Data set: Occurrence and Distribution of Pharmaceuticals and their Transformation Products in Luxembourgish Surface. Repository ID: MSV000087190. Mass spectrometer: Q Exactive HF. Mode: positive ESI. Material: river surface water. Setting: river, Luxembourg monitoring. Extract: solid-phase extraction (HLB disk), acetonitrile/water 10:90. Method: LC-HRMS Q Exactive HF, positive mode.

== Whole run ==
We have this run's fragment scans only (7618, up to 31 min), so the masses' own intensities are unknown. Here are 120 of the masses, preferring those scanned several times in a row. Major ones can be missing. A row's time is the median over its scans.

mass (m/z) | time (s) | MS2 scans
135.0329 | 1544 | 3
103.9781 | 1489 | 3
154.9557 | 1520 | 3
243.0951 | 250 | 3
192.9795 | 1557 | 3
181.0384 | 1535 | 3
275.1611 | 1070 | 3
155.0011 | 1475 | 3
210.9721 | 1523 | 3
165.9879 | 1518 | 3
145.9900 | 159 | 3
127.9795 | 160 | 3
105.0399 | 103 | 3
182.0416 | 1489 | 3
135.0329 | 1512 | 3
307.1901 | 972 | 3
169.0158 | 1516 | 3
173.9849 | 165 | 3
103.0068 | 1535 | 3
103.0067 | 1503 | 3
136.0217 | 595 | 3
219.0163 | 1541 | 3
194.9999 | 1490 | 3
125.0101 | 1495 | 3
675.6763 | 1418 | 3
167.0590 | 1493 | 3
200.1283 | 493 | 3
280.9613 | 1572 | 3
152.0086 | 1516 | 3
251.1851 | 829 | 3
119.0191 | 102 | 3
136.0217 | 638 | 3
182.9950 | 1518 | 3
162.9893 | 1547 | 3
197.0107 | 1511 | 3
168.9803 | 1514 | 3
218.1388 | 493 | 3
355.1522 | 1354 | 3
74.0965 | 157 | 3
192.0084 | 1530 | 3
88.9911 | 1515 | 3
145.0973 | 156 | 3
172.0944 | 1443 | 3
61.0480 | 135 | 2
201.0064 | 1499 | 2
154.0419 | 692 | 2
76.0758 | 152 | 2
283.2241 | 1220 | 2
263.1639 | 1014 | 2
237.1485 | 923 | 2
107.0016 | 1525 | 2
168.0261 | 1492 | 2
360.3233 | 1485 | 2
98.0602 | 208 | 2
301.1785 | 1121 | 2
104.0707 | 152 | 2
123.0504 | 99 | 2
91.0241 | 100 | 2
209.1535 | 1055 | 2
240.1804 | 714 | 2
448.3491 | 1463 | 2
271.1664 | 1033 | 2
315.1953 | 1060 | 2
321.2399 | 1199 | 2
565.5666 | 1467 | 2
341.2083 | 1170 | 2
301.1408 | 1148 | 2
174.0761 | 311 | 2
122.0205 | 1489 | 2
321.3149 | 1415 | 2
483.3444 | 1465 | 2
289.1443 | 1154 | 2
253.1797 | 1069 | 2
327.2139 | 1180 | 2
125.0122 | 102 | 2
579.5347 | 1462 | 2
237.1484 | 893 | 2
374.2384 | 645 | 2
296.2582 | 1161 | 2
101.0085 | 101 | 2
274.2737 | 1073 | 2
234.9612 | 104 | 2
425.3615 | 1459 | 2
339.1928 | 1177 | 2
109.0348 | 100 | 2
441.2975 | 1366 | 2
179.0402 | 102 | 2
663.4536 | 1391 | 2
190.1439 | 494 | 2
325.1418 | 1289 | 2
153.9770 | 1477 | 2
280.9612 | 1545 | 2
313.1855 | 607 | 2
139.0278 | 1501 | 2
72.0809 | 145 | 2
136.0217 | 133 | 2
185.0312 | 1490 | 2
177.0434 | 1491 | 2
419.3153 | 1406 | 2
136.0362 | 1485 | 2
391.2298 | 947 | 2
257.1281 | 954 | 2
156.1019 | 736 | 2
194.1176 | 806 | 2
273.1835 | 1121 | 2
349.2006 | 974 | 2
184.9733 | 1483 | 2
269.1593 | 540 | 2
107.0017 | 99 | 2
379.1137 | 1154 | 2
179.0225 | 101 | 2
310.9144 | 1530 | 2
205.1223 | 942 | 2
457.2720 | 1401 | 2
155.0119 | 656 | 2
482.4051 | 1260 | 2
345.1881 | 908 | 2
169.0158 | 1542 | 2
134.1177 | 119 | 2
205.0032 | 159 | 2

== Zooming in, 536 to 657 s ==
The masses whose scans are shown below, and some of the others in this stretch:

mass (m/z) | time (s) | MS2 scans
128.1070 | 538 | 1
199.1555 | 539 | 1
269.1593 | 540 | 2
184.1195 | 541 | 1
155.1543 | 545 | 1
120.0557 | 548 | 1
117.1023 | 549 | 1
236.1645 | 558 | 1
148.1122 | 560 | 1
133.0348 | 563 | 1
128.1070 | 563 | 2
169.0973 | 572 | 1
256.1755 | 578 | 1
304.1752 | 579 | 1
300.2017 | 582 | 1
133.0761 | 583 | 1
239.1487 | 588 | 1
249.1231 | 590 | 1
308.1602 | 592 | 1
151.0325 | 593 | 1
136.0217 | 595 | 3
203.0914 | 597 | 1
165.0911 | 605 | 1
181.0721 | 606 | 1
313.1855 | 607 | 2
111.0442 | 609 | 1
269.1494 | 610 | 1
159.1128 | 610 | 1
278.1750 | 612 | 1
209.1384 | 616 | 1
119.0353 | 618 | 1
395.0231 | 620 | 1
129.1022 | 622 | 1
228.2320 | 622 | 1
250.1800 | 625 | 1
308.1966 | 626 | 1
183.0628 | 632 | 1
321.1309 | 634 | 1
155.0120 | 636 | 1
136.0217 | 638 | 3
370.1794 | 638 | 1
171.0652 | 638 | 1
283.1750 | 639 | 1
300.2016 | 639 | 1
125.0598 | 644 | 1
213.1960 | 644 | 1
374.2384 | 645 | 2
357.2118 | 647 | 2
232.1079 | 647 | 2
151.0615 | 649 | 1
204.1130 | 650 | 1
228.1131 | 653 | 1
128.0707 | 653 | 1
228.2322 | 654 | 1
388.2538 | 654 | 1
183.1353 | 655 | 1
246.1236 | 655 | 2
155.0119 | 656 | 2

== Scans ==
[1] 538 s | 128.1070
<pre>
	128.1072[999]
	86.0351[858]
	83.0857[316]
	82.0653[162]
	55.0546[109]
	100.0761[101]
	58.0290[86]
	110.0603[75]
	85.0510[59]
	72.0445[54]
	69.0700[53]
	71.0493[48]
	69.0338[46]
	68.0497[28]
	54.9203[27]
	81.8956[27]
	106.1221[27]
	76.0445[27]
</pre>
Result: The ion is C7H14NO+.

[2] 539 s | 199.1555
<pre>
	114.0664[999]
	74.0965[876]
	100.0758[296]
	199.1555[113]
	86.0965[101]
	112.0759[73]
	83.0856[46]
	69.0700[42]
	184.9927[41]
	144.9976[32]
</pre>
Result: C9H19N4O+; most likely C9H18N4O as [M+H]+. No structure assigned.
Fragment ions:
- 199.1555: C9H19N4O+ precursor
- 114.0664: C4H8N3O+ loss of C5H11N
- 112.0759: C6H10NO+ loss of C3H9N3
- 100.0758: C5H10NO+ loss of C4H9N3
- 86.0965: C5H12N+ loss of C4H7N3O
- 83.0856: C6H11+ loss of C3H8N4O
- 74.0965: C4H12N+ loss of C5H7N3O
- 69.0700: C5H9+ loss of C4H10N4O

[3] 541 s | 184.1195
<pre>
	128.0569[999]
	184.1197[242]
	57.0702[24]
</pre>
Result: C7H14N5O+; most likely C7H13N5O as [M+H]+. No structure assigned.
Structure candidates for C7H13N5O [M+H]+, most likely first:
- Terbutylazine-desethyl-2-hydroxy, CC(C)(C)Nc1nc(N)nc(O)n1: 0.30
- something else: 0.70

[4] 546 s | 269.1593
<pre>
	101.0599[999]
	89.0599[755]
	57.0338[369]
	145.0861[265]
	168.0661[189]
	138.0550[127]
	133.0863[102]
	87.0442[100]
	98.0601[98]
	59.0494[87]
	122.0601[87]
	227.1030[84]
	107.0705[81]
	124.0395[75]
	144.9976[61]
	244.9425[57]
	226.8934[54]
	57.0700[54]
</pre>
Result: C11H25O7+; most likely C11H24O7 as [M+H]+. No structure assigned.
Structure candidates for C11H24O7 [M+H]+, most likely first:
- 1,3-bis[2-(2-hydroxyethoxy)ethoxy]propan-2-ol, OCCOCCOCC(O)COCCOCCO: 0.20
- OCCOCCOCC(CO)OCCOCCO (in silico): 0.04
- something else: 0.76
Fragment ions:
- 145.0861: C7H13O3+
- 133.0863: C6H13O3+ loss of C5H12O4
- 107.0705: C4H11O3+ loss of C7H14O4
- 101.0599: C5H9O2+
- 89.0599: C4H9O2+ loss of C7H16O5
- 87.0442: C4H7O2+
- 59.0494: C3H7O+
- 57.0700: C4H9+
- 57.0338: C3H5O+

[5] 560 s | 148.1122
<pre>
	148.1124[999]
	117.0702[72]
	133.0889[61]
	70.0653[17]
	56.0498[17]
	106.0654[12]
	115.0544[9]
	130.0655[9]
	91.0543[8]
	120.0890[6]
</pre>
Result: The ion is C10H14N+.
Fragment ions:
- 148.1124: C10H14N+ precursor
- 117.0702: C9H9+ loss of CH5N
- 106.0654: C7H8N+ loss of C3H6
- 91.0543: C7H7+ loss of C3H7N
- 70.0653: C4H8N+ loss of C6H6
- 56.0498: C3H6N+ loss of C7H8

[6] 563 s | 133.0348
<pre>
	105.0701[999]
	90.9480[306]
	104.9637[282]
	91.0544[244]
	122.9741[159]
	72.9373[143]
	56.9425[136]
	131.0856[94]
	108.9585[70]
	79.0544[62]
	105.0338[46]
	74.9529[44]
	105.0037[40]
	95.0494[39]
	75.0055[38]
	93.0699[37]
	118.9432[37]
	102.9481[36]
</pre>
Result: Formula: undetermined. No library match.

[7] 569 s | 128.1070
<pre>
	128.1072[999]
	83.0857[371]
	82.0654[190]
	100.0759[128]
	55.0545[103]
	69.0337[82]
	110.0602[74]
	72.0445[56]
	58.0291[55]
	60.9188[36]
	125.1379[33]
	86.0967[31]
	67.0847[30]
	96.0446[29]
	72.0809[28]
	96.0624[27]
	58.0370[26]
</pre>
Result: C7H14NO+; most likely C7H13NO as [M+H]+. No structure assigned.
Fragment ions:
- 128.1072: C7H14NO+ precursor
- 100.0759: C5H10NO+ loss of C2H4
- 86.0967: C5H12N+ loss of C2H2O
- 83.0857: C6H11+ loss of CH3NO
- 82.0654: C5H8N+ loss of C2H6O
- 72.0809: C4H10N+ loss of C3H4O
- 72.0445: C3H6NO+ loss of C4H8
- 69.0337: C4H5O+ loss of C3H9N
- 58.0291: C2H4NO+ loss of C5H10
- 55.0545: C4H7+ loss of C3H7NO

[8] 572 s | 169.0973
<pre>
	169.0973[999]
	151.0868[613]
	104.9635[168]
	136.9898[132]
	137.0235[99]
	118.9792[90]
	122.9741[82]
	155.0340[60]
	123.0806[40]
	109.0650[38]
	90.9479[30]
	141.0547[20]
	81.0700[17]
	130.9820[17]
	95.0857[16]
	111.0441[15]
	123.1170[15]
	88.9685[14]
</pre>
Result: C8H13N2O2+; most likely C8H12N2O2 as [M+H]+. No structure assigned.
Fragment ions:
- 169.0973: C8H13N2O2+ precursor
- 151.0868: C8H11N2O+ loss of H2O
- 109.0650: C7H9O+ loss of CH4N2O

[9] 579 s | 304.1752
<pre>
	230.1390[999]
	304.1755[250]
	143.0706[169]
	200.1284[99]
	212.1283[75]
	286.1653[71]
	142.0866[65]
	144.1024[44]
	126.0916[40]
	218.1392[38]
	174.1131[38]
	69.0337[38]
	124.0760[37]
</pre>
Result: C14H26NO6+; most likely C14H25NO6 as [M+H]+. No structure assigned.
Fragment ions:
- 304.1755: C14H26NO6+ precursor
- 286.1653: C14H24NO5+ loss of H2O
- 230.1390: C11H20NO4+ loss of C3H6O2
- 212.1283: C11H18NO3+ loss of C3H8O3
- 200.1284: C10H18NO3+ loss of C4H8O3
- 144.1024: C7H14NO2+ loss of C7H12O4
- 143.0706: C7H11O3+ loss of C7H15NO3
- 142.0866: C7H12NO2+ loss of C7H14O4

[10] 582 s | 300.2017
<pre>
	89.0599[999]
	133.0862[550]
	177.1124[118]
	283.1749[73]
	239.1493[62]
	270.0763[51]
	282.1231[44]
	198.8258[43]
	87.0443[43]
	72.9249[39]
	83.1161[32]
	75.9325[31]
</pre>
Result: [M+NH4]+ of C12H26O7: Hexaethylene glycol, OCCOCCOCCOCCOCCOCCO, or an isomer much like it. Class: Organooxygen compounds.
Structure candidates for C12H26O7 [M+NH4]+, most likely first:
- Hexaethylene glycol, OCCOCCOCCOCCOCCOCCO: 0.46
- something else: 0.54
Fragment ions:
- 283.1749: C12H27O7+ loss of NH3
- 239.1493: C10H23O6+ loss of C2H7NO
- 133.0862: C6H13O3+
- 89.0599: C4H9O2+
- 87.0443: C4H7O2+

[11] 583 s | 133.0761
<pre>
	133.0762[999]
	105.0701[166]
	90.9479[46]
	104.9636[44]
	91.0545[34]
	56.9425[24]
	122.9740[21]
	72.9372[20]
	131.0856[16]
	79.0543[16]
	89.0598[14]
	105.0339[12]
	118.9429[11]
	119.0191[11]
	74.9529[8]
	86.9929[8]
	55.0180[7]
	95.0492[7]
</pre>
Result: The ion is C8H9N2+.

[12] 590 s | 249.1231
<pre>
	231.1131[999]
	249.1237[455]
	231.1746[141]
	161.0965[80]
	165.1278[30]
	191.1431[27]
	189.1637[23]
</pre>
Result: C13H17N2O3+; most likely C13H16N2O3 as [M+H]+. No structure assigned.
Structure candidates for C13H16N2O3 [M+H]+, most likely first:
- CC1=C(N2CC2)C(=O)C(CCO)=C(N2CC2)C1=O: 0.07
- Cc1c(CO)c2c(n1C)C(=O)C=C(N(C)C)C2=O: 0.07
- something else: 0.86
Fragment ions:
- 249.1237: C13H17N2O3+ precursor
- 231.1131: C13H15N2O2+ loss of H2O
- 161.0965: C11H13O+ loss of C2H4N2O2

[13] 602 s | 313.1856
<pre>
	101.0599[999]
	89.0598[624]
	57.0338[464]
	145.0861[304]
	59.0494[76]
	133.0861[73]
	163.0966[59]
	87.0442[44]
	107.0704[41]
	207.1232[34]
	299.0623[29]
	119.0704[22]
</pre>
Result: C13H29O8+; most likely C13H28O8 as [M+H]+. No structure assigned. Class: Glycerolipids.
Structure candidates for C13H28O8 [M+H]+, most likely first:
- OCCOCCOCCOCC(O)COCCOCCO (in silico): 0.13
- OCCOCCOCCOCC(CO)OCCOCCO: 0.08
- OCCOCCOCC(COCCO)OCCOCCO: 0.04
- pentaerythritol ethoxylate (3/4 EO/OH), OCCOCC(COCCO)(COCCO)COCCO: 0.03
- something else: 0.72
Fragment ions:
- 163.0966: C7H15O4+ loss of C6H14O4
- 145.0861: C7H13O3+
- 133.0861: C6H13O3+ loss of C7H16O5
- 107.0704: C4H11O3+
- 101.0599: C5H9O2+
- 89.0598: C4H9O2+
- 87.0442: C4H7O2+
- 59.0494: C3H7O+
- 57.0338: C3H5O+

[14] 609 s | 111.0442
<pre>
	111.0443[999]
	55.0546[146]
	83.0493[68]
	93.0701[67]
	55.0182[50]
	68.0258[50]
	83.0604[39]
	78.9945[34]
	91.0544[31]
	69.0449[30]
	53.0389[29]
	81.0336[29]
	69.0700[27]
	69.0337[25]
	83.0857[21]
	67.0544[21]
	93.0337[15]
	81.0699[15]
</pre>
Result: The ion is C6H7O2+. May be an in-source fragment.
Fragment ions:
- 111.0443: C6H7O2+ precursor
- 93.0337: C6H5O+ loss of H2O
- 83.0493: C5H7O+ loss of CO
- 81.0336: C5H5O+ loss of CH2O
- 69.0337: C4H5O+ loss of C2H2O
- 67.0544: C5H7+ loss of CO2
- 55.0546: C4H7+ loss of C2O2
- 55.0182: C3H3O+ loss of C3H4O
- 53.0389: C4H5+ loss of C2H2O2

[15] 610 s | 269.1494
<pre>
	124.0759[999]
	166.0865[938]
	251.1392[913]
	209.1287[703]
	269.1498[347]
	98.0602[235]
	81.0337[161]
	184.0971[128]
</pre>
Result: C13H21N2O4+; most likely C13H20N2O4 as [M+H]+. No structure assigned.
Structure candidates for C13H20N2O4 [M+H]+, most likely first:
- O=C(O)CC(CCN1CCCC1=O)N1CCCC1=O (in silico): 0.15
- something else: 0.85
Fragment ions:
- 269.1498: C13H21N2O4+ precursor
- 251.1392: C13H19N2O3+ loss of H2O
- 209.1287: C11H17N2O2+ loss of C2H4O2
- 184.0971: C9H14NO3+ loss of C4H7NO
- 166.0865: C9H12NO2+ loss of C4H9NO2
- 124.0759: C7H10NO+ loss of C6H11NO3
- 98.0602: C5H8NO+ loss of C8H13NO3
- 81.0337: C5H5O+ loss of C8H16N2O3

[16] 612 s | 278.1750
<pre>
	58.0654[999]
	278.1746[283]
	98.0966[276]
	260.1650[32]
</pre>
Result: C16H24NO3+; most likely C16H23NO3 as [M+H]+. No structure assigned.
Structure candidates for C16H23NO3 [M+H]+, most likely first:
- CN(C)CC1CCCCC1(O)c1cccc(C(=O)O)c1: 0.21
- COc1cccc(C2(O)CC(=O)CCC2CN(C)C)c1: 0.11
- something else: 0.68
Fragment ions:
- 278.1746: C16H24NO3+ precursor
- 98.0966: C6H12N+ loss of C10H12O3
- 58.0654: C3H8N+

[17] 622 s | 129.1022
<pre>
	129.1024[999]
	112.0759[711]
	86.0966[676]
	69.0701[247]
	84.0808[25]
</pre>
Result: The ion is C6H13N2O+.
Fragment ions:
- 129.1024: C6H13N2O+ precursor
- 112.0759: C6H10NO+ loss of NH3
- 86.0966: C5H12N+ loss of HNCO
- 69.0701: C5H9+ loss of CH4N2O

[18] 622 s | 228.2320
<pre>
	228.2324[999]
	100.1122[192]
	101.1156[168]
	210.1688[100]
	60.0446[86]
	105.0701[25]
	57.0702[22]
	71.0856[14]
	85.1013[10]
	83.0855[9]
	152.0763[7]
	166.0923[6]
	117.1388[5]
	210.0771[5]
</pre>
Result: C14H30NO+; most likely C14H29NO as [M+H]+. No structure assigned.
Structure candidates for C14H29NO [M+H]+, most likely first:
- N-dodecylacetamide, CCCCCCCCCCCCNC(C)=O: 0.35
- something else: 0.65
Fragment ions:
- 228.2324: C14H30NO+ precursor
- 100.1122: C6H14N+ loss of C8H16O
- 85.1013: C6H13+ loss of C8H17NO
- 83.0855: C6H11+ loss of C8H19NO
- 71.0856: C5H11+ loss of C9H19NO
- 60.0446: C2H6NO+ loss of C12H24
- 57.0702: C4H9+ loss of C10H21NO

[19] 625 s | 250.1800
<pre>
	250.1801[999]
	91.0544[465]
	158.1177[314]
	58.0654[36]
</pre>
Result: C15H24NO2+; most likely C15H24NO2 as [M]+. No structure assigned.
Structure candidates for C15H24NO2 [M]+, most likely first:
- C[N+](C)(CCCCCC(=O)O)Cc1ccccc1 (in silico): 0.23
- something else: 0.77
Fragment ions:
- 250.1801: C15H24NO2+ precursor
- 158.1177: C8H16NO2+ loss of C7H8
- 91.0544: C7H7+ loss of C8H17NO2
- 58.0654: C3H8N+ loss of C12H16O2

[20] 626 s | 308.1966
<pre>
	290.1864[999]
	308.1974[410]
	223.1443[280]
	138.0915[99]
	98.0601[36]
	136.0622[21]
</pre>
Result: The ion is C16H26N3O3+.
Fragment ions:
- 308.1974: C16H26N3O3+ precursor
- 290.1864: C16H24N3O2+ loss of H2O
- 223.1443: C12H19N2O2+ loss of C4H7NO
- 138.0915: C8H12NO+ loss of C8H14N2O2

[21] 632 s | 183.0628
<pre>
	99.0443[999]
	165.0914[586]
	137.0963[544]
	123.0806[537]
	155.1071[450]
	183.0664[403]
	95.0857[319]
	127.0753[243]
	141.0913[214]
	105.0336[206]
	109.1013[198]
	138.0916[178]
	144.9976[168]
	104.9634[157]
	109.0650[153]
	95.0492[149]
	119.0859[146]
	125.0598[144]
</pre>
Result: Fragments with one fitting formula: 99.0443 C5H7O2+. Formula: undetermined. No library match.

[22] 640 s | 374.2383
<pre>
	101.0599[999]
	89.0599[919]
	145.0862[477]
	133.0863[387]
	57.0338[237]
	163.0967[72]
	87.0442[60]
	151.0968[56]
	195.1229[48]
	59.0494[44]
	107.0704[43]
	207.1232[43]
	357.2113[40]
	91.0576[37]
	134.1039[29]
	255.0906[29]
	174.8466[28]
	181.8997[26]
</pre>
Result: [M+NH4]+ of C15H32O9; a weak lead is 1,3-bis[2-[2-(2-hydroxyethoxy)ethoxy]ethoxy]propan-2-ol, OCCOCCOCCOCC(O)COCCOCCOCCO or something close to it. Class: Glycerolipids.
Structure candidates for C15H32O9 [M+NH4]+, most likely first:
- 1,3-bis[2-[2-(2-hydroxyethoxy)ethoxy]ethoxy]propan-2-ol, OCCOCCOCCOCC(O)COCCOCCOCCO: 0.32
- OCCOCCOCC(COCCOCCO)OCCOCCO: 0.07
- OCCOCCOCCOCCOCCOCCOCC(O)CO: 0.04
- something else: 0.57
Fragment ions:
- 357.2113: C15H33O9+ loss of NH3
- 195.1229: C8H19O5+ loss of C7H17NO4
- 163.0967: C7H15O4+
- 151.0968: C6H15O4+
- 145.0862: C7H13O3+
- 133.0863: C6H13O3+
- 107.0704: C4H11O3+
- 101.0599: C5H9O2+
- 89.0599: C4H9O2+
- 87.0442: C4H7O2+
- 59.0494: C3H7O+
- 57.0338: C3H5O+

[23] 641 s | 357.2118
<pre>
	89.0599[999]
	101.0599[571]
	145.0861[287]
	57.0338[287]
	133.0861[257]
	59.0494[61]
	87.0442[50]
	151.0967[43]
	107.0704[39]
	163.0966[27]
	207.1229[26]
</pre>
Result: Comes out with scan 22, and the two masses fit one molecule, C15H32O9, as [M+NH4]+ there and [M+H]+ here. So this ion is probably C15H33O9+.
Structure candidates for C15H32O9 [M+H]+, most likely first:
- 1,3-bis[2-[2-(2-hydroxyethoxy)ethoxy]ethoxy]propan-2-ol, OCCOCCOCCOCC(O)COCCOCCOCCO: 0.16
- something else: 0.84
Fragment ions:
- 151.0967: C6H15O4+
- 145.0861: C7H13O3+
- 133.0861: C6H13O3+
- 101.0599: C5H9O2+
- 89.0599: C4H9O2+
- 87.0442: C4H7O2+
- 59.0494: C3H7O+
- 57.0338: C3H5O+

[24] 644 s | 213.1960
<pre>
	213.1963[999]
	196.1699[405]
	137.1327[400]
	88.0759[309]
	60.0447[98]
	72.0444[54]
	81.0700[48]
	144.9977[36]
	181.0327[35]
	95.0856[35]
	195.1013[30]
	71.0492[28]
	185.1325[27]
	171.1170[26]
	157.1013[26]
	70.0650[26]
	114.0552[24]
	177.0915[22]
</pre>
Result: The ion is C12H25N2O+.
Fragment ions:
- 213.1963: C12H25N2O+ precursor
- 196.1699: C12H22NO+ loss of NH3
- 137.1327: C10H17+ loss of C2H8N2O
- 95.0856: C7H11+ loss of C5H14N2O
- 88.0759: C4H10NO+ loss of C8H15N
- 81.0700: C6H9+ loss of C6H16N2O
- 72.0444: C3H6NO+ loss of C9H19N
- 71.0492: C4H7O+ loss of C8H18N2
- 70.0650: C4H8N+ loss of C8H17NO
- 60.0447: C2H6NO+ loss of C10H19N

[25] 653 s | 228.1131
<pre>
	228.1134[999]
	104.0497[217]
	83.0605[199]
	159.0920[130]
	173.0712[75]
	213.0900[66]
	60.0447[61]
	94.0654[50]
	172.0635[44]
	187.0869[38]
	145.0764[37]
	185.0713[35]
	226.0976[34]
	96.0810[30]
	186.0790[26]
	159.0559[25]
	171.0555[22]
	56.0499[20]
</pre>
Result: The ion is C13H14N3O+.
Fragment ions:
- 228.1134: C13H14N3O+ precursor
- 213.0900: C12H11N3O+•
- 187.0869: C11H11N2O+ loss of C2H3N
- 186.0790: C11H10N2O+•
- 185.0713: C11H9N2O+ loss of C2H5N
- 173.0712: C10H9N2O+ loss of C3H5N
- 172.0635: C10H8N2O+•
- 171.0555: C10H7N2O+ loss of C3H7N
- 159.0920: C10H11N2+ loss of C3H3NO
- 159.0559: C9H7N2O+ loss of C4H7N
- 145.0764: C9H9N2+ loss of C4H5NO
- 104.0497: C7H6N+ loss of C6H8N2O
- 96.0810: C6H10N+ loss of C7H4N2O
- 94.0654: C6H8N+ loss of C7H6N2O
- 83.0605: C4H7N2+ loss of C9H7NO
- 60.0447: C2H6NO+ loss of C11H8N2
- 56.0499: C3H6N+ loss of C10H8N2O

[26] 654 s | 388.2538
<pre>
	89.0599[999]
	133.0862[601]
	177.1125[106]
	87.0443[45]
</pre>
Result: [M+NH4]+ of C16H34O9: Octaethylene glycol, OCCOCCOCCOCCOCCOCCOCCOCCO, or an isomer much like it.
Structure candidates for C16H34O9 [M+NH4]+, most likely first:
- Octaethylene glycol, OCCOCCOCCOCCOCCOCCOCCOCCO: 0.46
- something else: 0.54
Fragment ions:
- 177.1125: C8H17O4+
- 133.0862: C6H13O3+
- 89.0599: C4H9O2+
- 87.0443: C4H7O2+

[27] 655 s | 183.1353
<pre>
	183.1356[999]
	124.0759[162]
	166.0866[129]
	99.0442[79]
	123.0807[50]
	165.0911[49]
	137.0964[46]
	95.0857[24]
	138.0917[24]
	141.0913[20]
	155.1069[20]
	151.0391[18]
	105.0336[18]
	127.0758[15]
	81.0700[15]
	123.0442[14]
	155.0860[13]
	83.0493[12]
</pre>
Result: Fragments with one fitting formula: 138.0917 C8H12NO+, 137.0964 C9H13O+, 124.0759 C7H10NO+, 123.0807 C8H11O+. Formula: undetermined. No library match.

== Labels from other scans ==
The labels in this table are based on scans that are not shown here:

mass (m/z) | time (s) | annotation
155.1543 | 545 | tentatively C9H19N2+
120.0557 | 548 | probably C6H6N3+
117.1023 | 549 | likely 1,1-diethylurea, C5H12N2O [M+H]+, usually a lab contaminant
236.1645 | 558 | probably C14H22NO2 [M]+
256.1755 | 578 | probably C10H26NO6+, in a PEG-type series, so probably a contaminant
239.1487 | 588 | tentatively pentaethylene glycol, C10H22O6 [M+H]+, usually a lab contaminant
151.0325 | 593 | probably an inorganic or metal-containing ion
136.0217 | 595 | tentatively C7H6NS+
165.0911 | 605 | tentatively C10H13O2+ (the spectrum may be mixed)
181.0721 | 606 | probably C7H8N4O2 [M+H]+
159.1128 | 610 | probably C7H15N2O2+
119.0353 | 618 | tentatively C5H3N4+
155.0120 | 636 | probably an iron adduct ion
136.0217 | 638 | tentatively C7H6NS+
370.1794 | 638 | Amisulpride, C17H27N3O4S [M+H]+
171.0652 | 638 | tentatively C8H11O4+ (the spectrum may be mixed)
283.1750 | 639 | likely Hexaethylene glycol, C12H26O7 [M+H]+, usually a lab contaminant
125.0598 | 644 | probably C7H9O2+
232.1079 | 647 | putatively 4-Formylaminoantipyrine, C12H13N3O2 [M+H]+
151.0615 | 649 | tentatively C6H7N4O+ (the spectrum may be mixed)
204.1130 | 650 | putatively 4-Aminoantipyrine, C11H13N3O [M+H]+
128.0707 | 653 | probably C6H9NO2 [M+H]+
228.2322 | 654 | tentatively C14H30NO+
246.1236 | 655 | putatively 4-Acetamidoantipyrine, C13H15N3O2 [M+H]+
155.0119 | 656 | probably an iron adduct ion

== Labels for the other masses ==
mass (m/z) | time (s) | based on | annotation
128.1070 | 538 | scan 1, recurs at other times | probably C7H14NO+ (perhaps background, or a peak's tail)
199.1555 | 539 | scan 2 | probably C9H18N4O [M+H]+
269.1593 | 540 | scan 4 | probably C11H24O7 [M+H]+
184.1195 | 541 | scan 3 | probably C7H13N5O [M+H]+
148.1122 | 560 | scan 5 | C10H14N+
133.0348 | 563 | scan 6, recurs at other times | unassigned (perhaps background, or a peak's tail)
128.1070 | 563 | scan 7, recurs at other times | probably C7H13NO [M+H]+ (perhaps background, or a peak's tail)
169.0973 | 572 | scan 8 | probably C8H12N2O2 [M+H]+
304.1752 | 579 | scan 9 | probably C14H25NO6 [M+H]+
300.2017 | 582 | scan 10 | Hexaethylene glycol or an isomer, C12H26O7 [M+NH4]+, usually a lab contaminant
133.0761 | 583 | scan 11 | probably C8H9N2+
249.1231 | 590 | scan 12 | probably C13H16N2O3 [M+H]+
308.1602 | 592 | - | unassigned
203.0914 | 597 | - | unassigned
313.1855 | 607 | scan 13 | probably C13H28O8 [M+H]+
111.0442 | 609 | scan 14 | C6H7O2+
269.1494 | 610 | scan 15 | probably C13H20N2O4 [M+H]+
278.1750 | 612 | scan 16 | probably C16H23NO3 [M+H]+
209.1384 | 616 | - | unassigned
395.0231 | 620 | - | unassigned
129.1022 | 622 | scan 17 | C6H13N2O+
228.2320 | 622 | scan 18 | probably C14H29NO [M+H]+
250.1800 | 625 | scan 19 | probably C15H24NO2 [M]+
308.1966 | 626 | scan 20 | C16H26N3O3+
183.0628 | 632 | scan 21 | unassigned
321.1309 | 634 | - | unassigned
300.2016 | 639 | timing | probably [M+NH4]+ of the molecule that gives 283.1750 (likely Hexaethylene glycol), usually a lab contaminant
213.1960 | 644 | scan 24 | C12H25N2O+
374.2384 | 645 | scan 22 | tentatively 1,3-bis[2-[2-(2-hydroxyethoxy)ethoxy]ethoxy]propan-2-ol or an isomer, C15H32O9 [M+NH4]+, usually a lab contaminant
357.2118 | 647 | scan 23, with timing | probably [M+H]+ of the molecule that gives 374.2384 (C15H32O9), usually a lab contaminant
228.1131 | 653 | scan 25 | C13H14N3O+
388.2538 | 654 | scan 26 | Octaethylene glycol or an isomer, C16H34O9 [M+NH4]+, usually a lab contaminant
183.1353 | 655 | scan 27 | unassigned

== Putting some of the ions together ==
- At 639 s, 2 masses probably come from one molecule, likely Hexaethylene glycol (C12H26O7), usually a lab contaminant: 283.1750 [M+H]+ and 300.2016 [M+NH4]+.
- At 645 s, 2 masses probably come from one molecule, tentatively 1,3-bis[2-[2-(2-hydroxyethoxy)ethoxy]ethoxy]propan-2-ol or an isomer (C15H32O9), usually a lab contaminant: 374.2384 [M+NH4]+ and 357.2118 [M+H]+.